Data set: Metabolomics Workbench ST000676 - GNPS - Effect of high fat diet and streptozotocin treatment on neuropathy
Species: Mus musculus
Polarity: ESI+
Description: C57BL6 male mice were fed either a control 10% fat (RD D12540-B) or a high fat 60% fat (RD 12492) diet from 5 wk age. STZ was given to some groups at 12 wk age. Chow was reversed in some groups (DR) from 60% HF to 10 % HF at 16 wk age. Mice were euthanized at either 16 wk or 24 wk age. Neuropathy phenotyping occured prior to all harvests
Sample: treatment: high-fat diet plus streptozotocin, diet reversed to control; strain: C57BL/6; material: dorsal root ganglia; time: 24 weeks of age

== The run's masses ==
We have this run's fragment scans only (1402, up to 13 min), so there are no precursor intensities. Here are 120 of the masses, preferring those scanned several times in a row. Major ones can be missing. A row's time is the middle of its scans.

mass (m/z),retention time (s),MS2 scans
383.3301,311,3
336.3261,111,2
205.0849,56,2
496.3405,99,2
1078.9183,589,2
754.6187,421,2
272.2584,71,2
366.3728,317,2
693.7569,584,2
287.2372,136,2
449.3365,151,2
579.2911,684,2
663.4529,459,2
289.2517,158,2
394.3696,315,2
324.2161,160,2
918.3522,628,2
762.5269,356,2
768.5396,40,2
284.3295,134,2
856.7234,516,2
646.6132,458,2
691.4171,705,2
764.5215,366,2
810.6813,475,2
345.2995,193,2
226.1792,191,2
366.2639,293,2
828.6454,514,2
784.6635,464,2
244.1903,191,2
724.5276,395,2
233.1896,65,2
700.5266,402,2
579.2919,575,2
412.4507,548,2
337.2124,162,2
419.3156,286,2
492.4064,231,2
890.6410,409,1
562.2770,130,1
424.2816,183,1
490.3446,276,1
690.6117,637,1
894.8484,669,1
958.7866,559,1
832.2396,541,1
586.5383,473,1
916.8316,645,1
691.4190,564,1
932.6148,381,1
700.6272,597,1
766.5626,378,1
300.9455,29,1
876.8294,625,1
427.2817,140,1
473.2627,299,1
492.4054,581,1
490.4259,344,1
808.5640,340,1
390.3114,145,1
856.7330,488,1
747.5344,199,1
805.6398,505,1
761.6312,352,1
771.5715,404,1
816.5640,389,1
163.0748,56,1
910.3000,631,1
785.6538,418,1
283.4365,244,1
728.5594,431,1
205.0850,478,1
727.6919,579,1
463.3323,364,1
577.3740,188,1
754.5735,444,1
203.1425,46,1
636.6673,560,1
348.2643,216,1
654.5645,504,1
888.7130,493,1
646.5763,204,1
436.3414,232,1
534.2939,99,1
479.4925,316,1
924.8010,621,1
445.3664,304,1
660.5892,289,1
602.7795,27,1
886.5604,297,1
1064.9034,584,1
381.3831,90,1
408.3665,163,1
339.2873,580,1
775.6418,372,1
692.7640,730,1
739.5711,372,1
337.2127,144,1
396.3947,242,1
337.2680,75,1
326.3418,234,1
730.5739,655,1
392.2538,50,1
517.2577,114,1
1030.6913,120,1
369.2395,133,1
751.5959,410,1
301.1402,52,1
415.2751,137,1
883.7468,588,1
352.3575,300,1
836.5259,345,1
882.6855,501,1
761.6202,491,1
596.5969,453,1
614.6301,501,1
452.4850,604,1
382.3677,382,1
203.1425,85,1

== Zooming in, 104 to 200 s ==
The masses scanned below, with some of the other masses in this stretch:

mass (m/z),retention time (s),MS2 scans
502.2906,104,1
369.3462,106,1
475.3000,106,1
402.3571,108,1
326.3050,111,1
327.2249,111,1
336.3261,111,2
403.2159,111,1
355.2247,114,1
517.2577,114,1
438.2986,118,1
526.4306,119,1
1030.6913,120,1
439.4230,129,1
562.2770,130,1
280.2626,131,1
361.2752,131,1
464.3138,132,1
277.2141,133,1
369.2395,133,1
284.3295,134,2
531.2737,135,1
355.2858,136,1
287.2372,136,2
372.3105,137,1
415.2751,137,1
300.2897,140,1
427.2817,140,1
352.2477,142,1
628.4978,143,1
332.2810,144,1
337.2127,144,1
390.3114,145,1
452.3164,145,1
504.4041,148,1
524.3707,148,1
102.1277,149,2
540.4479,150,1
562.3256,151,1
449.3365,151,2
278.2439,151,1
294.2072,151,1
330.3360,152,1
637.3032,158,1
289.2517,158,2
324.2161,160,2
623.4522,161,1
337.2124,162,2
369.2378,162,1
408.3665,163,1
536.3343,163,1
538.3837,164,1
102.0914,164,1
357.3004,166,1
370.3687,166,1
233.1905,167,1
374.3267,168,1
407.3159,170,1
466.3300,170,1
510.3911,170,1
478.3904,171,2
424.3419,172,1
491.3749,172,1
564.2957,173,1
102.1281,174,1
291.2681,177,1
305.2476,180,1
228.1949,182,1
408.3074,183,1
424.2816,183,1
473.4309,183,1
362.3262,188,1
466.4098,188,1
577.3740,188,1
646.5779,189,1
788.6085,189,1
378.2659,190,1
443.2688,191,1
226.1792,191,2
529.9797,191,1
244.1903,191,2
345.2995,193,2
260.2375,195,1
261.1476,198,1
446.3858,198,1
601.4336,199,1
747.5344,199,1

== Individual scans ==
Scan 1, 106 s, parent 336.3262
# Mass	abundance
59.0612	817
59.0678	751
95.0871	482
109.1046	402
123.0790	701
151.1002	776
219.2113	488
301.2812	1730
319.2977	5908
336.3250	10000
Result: Best ion formula, uncertain: C22H42NO+. Estimated probability 0.80.
Annotated peaks: 336.3250: C22H42NO+ precursor; 319.2977: C22H39O+ (loss of NH3); 219.2113: C16H27+

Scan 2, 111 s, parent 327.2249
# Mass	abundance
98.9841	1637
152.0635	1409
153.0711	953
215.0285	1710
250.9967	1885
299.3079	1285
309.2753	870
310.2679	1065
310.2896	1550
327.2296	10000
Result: Not annotated.

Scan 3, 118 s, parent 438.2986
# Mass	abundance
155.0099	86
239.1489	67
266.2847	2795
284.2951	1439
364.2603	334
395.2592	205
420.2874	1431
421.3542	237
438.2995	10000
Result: C21H44NO6P, seen as [M+H]+: LPE O-16:1. Double-bond position and branching are not determined. Belongs to ether lysophosphatidylethanolamine.
Annotated peaks: 438.2995: C21H45NO6P+ precursor; 420.2874: C21H43NO5P+ (loss of H2O); 364.2603: C18H39NO4P+ (loss of C3H6O2); 284.2951: C18H38NO+; 266.2847: C18H36N+; 155.0099: C3H8O5P+

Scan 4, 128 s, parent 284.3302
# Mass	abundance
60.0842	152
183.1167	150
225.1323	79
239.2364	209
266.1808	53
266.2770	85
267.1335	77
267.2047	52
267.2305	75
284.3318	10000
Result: Best ion formula, uncertain: C19H42N+.

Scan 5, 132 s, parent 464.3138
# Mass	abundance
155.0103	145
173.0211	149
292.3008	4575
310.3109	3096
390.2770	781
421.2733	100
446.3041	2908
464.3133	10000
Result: Lipid LPE O-18:2 (C23H46NO6P, [M+H]+); chains and positions are not fixed. Estimated probability 0.94.
Annotated peaks: 464.3133: C23H47NO6P+ precursor; 446.3041: C23H45NO5P+ (loss of H2O); 390.2770: C20H41NO4P+ (loss of C3H6O2); 310.3109: C20H40NO+; 292.3008: C20H38N+

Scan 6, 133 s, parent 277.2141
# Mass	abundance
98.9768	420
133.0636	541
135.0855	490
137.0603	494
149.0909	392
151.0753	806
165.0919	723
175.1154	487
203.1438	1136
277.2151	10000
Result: Best ion formula, uncertain: C16H30NaO2+. Another ion of the same compound would help confirm this.

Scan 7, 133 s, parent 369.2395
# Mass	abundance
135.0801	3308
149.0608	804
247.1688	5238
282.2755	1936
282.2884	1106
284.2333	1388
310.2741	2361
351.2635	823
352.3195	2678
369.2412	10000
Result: [M+H]+ of C20H28N6O; best candidate, uncertain: Aftin-4, CCC(CO)Nc1nc(N(C)Cc2ccccc2)c2ncn(C(C)C)c2n1.

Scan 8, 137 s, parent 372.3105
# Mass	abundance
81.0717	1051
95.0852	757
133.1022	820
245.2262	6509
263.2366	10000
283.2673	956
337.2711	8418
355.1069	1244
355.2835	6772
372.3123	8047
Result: Lipid MG 18:2 (C21H38O4, [M+NH4]+); chains and positions are not fixed. Estimated probability 0.96.
Annotated peaks: 372.3123: C21H42NO4+ precursor; 355.2835: C21H39O4+ (loss of NH3); 263.2366: C18H31O+; 245.2262: C18H29+; 95.0852: C7H11+

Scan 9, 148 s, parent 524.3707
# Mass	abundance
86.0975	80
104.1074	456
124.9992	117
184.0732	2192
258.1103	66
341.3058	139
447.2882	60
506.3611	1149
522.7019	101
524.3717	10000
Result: Fragments are those of a lysophosphatidylcholine. Mass fits LPC 18:0, C26H54NO7P, as [M+H]+.
Annotated peaks: 524.3717: C26H55NO7P+ precursor; 506.3611: C26H53NO6P+ (loss of H2O); 341.3058: C21H41O3+; 184.0732: C5H15NO4P+; 124.9992: C2H6O4P+; 104.1074: C5H14NO+

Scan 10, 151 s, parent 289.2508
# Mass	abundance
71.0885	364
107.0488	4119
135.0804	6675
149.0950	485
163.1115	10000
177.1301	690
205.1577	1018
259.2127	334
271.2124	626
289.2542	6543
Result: Composition C20H33O+; not identified further. Estimated probability 0.99.
Annotated peaks: 289.2542: C20H33O+ precursor; 205.1577: C14H21O+ (loss of C6H12); 163.1115: C11H15O+; 149.0950: C10H13O+; 135.0804: C9H11O+; 107.0488: C7H7O+

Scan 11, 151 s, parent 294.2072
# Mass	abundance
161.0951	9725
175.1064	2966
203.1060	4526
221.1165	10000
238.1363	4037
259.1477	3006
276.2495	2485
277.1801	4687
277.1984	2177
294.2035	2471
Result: Mass differences fit NH3 to 277.1801. Formula candidates: C17H28NO3+, score 0.61. If C17H28NO3+: fragment formulas: 277.1801 C17H25O3+, 221.1165 C13H17O3+, 161.0951 C11H13O+.

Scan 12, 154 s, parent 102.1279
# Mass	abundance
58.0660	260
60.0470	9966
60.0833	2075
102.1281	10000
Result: Best ion formula, uncertain: C6H16N+.

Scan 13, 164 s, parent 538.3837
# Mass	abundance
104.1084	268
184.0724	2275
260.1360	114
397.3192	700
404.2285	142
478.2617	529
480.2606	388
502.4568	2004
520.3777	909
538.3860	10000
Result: [M+H]+ of LPC 19:0, C27H56NO7P (rule-based lipid annotation). Branching and the place of the chain on the backbone are not determined.
Annotated peaks: 538.3860: C27H57NO7P+ precursor; 520.3777: C27H55NO6P+ (loss of H2O); 184.0724: C5H15NO4P+

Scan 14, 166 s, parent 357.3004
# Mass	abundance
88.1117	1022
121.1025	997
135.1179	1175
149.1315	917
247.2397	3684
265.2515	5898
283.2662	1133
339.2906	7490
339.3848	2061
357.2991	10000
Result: Ion C21H41O4+, likely [M+H]+ of C21H40O4; structure open. Estimated probability 0.93. Class: Glycerolipids. This scan alone may not settle the call.
Annotated peaks: 357.2991: C21H41O4+ precursor; 339.2906: C21H39O3+ (loss of H2O); 265.2515: C18H33O+ (loss of C3H8O3); 149.1315: C11H17+

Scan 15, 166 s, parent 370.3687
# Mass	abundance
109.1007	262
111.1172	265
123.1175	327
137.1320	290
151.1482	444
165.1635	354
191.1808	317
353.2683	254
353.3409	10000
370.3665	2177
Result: Ion C23H48NO2+, likely [M+NH4]+ of C23H44O2; structure open. Estimated probability 0.73.
Annotated peaks: 370.3665: C23H48NO2+ precursor; 353.3409: C23H45O2+ (loss of NH3); 151.1482: C11H19+

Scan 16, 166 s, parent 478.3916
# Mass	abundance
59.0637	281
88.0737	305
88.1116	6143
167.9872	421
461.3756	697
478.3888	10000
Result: Best ion formula, uncertain: C29H52NO4+. This scan alone may not settle the call. Estimated probability 0.89.
Annotated peaks: 478.3888: C29H52NO4+ precursor; 88.1116: C5H14N+

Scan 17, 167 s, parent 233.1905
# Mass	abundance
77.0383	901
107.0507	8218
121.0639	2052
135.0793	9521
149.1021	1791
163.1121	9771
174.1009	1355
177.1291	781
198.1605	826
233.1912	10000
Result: Composition C16H25O+; not identified further. This scan alone may not settle the call.

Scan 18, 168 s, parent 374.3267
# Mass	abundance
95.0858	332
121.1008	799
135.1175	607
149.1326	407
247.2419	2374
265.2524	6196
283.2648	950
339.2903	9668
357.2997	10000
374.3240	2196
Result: Appears at about the same time as scan 14, and together they fit one molecule, C21H40O4, as [M+H]+ there and [M+NH4]+ here. Lipid MG 18:1 (C21H40O4, [M+NH4]+); chains and positions are not fixed. Estimated probability 0.91.
Annotated peaks: 374.3240: C21H44NO4+ precursor; 357.2997: C21H41O4+ (loss of NH3); 339.2903: C21H39O3+ (loss of H2O + NH3); 283.2648: C18H35O2+ (loss of C3H9NO2); 265.2524: C18H33O+; 247.2419: C18H31+; 149.1326: C11H17+; 135.1175: C10H15+; 121.1008: C9H13+

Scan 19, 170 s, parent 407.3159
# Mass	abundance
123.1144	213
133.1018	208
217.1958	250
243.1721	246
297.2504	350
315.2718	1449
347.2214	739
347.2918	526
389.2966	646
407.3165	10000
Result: By mass alone: 133.1018 C10H13+.

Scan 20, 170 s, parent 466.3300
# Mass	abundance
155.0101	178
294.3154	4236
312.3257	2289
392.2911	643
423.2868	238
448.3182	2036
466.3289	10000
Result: Ion C23H49NO6P+, likely [M+H]+ of C23H48NO6P; structure open. Estimated probability 0.98. Class: Glycerophospholipids.
Annotated peaks: 466.3289: C23H49NO6P+ precursor; 448.3182: C23H47NO5P+ (loss of H2O); 423.2868: C21H44O6P+ (loss of C2H5N); 392.2911: C20H43NO4P+ (loss of C3H6O2); 312.3257: C20H42NO+; 294.3154: C20H40N+; 155.0101: C3H8O5P+

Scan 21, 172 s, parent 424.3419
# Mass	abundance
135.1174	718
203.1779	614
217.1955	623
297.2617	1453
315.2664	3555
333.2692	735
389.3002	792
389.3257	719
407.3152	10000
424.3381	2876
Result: Best ion formula, uncertain: C25H46NO4+. Another ion of the same compound would help confirm this. Estimated probability 0.84.
Annotated peaks: 424.3381: C25H46NO4+ precursor; 407.3152: C25H43O4+ (loss of NH3); 315.2664: C22H35O+; 217.1955: C16H25+; 135.1174: C10H15+

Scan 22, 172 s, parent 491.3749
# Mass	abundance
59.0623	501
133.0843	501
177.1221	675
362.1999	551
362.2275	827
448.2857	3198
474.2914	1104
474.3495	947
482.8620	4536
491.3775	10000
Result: Mass differences fit NH3 to 474.3495.

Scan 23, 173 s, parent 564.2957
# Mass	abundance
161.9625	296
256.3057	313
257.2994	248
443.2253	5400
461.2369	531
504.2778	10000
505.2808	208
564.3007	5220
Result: Formula candidates: C28H47NNaO7S+, score 0.23.

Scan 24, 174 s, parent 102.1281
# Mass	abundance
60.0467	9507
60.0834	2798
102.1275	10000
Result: Best ion formula, uncertain: C6H16N+.

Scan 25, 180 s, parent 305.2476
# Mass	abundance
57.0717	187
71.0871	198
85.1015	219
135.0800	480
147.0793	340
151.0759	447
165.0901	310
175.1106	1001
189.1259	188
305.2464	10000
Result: Composition C20H33O2+; not identified further. Estimated probability 1.00.
Annotated peaks: 305.2464: C20H33O2+ precursor; 175.1106: C12H15O+; 165.0901: C10H13O2+; 151.0759: C9H11O2+; 147.0793: C10H11O+; 135.0800: C9H11O+; 85.1015: C6H13+

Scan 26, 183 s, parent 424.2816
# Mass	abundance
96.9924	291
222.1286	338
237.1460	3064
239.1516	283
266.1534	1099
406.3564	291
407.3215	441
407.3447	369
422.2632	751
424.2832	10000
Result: Best ion formula, uncertain: C27H38NO3+. This scan alone may not settle the call.

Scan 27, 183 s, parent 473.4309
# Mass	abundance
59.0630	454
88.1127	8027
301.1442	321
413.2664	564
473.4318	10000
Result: By mass alone: 88.1127 C5H14N+. Formula candidates: C27H57N2O4+, score 0.43.

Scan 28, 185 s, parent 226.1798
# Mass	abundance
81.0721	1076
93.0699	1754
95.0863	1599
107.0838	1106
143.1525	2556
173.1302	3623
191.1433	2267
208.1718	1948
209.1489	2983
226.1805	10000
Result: Composition C13H24NO2+; not identified further. This scan alone may not settle the call.

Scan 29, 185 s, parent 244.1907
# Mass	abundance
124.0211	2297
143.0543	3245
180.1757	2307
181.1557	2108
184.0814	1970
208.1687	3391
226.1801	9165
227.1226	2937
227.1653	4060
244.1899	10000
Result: Composition C13H26NO3+; not identified further. This scan alone may not settle the call.

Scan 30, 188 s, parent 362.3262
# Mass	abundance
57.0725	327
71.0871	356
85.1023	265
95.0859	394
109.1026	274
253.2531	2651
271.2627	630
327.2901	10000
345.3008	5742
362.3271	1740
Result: Likely the lipid MG 17:0 (C20H40O4, [M+NH4]+). Estimated probability 0.83.
Annotated peaks: 362.3271: C20H44NO4+ precursor; 345.3008: C20H41O4+ (loss of NH3); 327.2901: C20H39O3+ (loss of H2O + NH3); 271.2627: C17H35O2+ (loss of C3H9NO2); 253.2531: C17H33O+

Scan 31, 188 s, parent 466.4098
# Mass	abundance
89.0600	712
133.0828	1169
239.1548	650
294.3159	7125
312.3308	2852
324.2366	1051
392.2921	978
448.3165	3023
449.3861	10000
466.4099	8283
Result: [M+NH4]+ of C25H52O6; a weak lead is CCCCCCCCCCCCCCCOCCOCCOCCOCCOCCO or something close to it.

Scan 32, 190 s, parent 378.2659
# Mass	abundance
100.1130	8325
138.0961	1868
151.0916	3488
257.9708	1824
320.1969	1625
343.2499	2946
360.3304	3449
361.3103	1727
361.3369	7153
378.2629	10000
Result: Best ion formula, uncertain: C22H36NO4+. This scan alone may not settle the call.

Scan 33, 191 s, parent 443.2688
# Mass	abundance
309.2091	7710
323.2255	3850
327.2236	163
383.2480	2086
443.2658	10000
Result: Mass differences fit C2H4O2 to 383.2480. Formula candidates: C21H39N4O4S+, score 0.10.

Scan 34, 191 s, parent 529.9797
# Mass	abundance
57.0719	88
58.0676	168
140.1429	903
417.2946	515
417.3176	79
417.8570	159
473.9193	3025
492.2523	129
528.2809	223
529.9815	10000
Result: Mass differences fit C4H8 to 473.9193. By mass alone: 140.1429 C9H18N+.

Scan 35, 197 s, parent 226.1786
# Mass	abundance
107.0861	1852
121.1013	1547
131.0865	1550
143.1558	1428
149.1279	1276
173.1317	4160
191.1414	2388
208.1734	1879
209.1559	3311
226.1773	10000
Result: Mass differences fit H2O + NH3 to 191.1414. By mass alone: 121.1013 C9H13+.

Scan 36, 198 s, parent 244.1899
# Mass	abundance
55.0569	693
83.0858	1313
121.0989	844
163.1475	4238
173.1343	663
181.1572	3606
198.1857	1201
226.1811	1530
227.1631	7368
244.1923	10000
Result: Composition C13H26NO3+; not identified further. Estimated probability 1.00.
Annotated peaks: 244.1923: C13H26NO3+ precursor; 227.1631: C13H23O3+ (loss of NH3); 226.1811: C13H24NO2+ (loss of H2O); 198.1857: C12H24NO+ (loss of CH2O2); 163.1475: C12H19+; 83.0858: C6H11+
Chance of each structure for C13H25NO3 [M+H]+: 13-amino-13-oxotridecanoic acid, NC(=O)CCCCCCCCCCCC(=O)O (in silico) (0.11); none of these (0.89)

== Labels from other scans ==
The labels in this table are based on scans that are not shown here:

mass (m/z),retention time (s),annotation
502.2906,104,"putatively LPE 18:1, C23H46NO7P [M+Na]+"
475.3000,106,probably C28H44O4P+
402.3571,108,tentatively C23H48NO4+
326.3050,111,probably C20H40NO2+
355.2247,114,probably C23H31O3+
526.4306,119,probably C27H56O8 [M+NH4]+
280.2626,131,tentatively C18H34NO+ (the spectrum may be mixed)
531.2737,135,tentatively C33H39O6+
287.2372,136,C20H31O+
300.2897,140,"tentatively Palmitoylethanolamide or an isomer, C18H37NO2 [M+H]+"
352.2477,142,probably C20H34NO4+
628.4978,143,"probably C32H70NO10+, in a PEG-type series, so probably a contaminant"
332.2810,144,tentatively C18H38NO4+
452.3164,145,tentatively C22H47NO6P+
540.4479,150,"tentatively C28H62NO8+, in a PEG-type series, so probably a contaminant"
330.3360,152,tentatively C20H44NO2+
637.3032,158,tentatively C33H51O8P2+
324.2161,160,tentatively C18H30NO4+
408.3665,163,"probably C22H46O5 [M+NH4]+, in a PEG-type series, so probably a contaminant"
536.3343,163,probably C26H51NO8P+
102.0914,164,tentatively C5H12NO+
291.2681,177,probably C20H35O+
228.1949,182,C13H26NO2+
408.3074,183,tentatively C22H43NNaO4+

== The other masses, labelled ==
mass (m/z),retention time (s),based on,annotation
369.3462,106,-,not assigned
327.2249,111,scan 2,not assigned
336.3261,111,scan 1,tentatively C22H42NO+
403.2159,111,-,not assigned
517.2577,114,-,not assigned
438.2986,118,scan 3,"putatively LPE O-16:1, C21H44NO6P [M+H]+"
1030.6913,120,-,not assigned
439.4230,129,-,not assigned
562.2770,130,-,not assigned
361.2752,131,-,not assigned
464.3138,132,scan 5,"LPE O-18:2, C23H46NO6P [M+H]+"
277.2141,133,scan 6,tentatively C16H30NaO2+
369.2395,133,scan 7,"tentatively Aftin-4, C20H28N6O [M+H]+"
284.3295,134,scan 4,tentatively C19H42N+
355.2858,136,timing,probably [M+H]+ of the molecule that gives 372.3105 (MG 18:2)
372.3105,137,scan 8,"MG 18:2, C21H38O4 [M+NH4]+"
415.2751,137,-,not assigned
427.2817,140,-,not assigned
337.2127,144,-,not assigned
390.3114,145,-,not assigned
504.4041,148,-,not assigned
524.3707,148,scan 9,"LPC 18:0, C26H54NO7P [M+H]+"
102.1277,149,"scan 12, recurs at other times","tentatively C6H16N+ (perhaps background, or a peak's tail)"
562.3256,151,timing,probably [M+K]+ of the molecule that gives 524.3707 (LPC 18:0)
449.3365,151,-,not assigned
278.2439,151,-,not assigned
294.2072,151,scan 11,not assigned
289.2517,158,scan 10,C20H33O+
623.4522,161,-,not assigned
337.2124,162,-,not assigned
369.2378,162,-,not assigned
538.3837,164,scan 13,"LPC 19:0, C27H56NO7P [M+H]+"
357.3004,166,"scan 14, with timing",probably [M+H]+ of the molecule that gives 374.3267 (MG 18:1)
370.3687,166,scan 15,probably C23H44O2 [M+NH4]+
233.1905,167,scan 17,probably C16H25O+
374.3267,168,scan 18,"MG 18:1, C21H40O4 [M+NH4]+"
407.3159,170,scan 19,not assigned
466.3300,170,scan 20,probably C23H48NO6P [M+H]+
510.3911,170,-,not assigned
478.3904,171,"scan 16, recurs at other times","tentatively C29H52NO4+ (perhaps background, or a peak's tail)"
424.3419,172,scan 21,tentatively C25H46NO4+
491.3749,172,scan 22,not assigned
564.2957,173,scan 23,not assigned
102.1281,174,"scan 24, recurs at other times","tentatively C6H16N+ (perhaps background, or a peak's tail)"
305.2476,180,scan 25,C20H33O2+
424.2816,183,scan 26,tentatively C27H38NO3+
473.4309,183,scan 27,not assigned
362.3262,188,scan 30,"likely MG 17:0, C20H40O4 [M+NH4]+"
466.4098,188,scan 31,"tentatively CCCCCCCCCCCCCCCOCCOCCOCCOCCOCCO or an isomer, C25H52O6 [M+NH4]+, usually a lab contaminant"
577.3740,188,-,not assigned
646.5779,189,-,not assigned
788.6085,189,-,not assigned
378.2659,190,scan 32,tentatively C22H36NO4+
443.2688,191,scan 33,not assigned
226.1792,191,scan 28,probably C13H24NO2+
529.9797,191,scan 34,not assigned
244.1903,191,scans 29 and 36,probably C13H26NO3+
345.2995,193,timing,probably [M+H]+ of the molecule that gives 362.3262 (likely MG 17:0)
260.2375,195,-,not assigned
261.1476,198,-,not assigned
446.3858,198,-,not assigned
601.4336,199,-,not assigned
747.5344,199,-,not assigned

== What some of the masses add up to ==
- At 137 s, 2 masses probably come from one molecule, MG 18:2 (C21H38O4): 372.3105 [M+NH4]+ and 355.2858 [M+H]+.
- At 148 s, 2 masses probably come from one molecule, LPC 18:0 (C26H54NO7P): 524.3707 [M+H]+ and 562.3256 [M+K]+.
- At 168 s, 2 masses probably come from one molecule, MG 18:1 (C21H40O4): 374.3267 [M+NH4]+ and 357.3004 [M+H]+.
- At 188 s, 2 masses probably come from one molecule, likely MG 17:0 (C20H40O4): 362.3262 [M+NH4]+ and 345.2995 [M+H]+.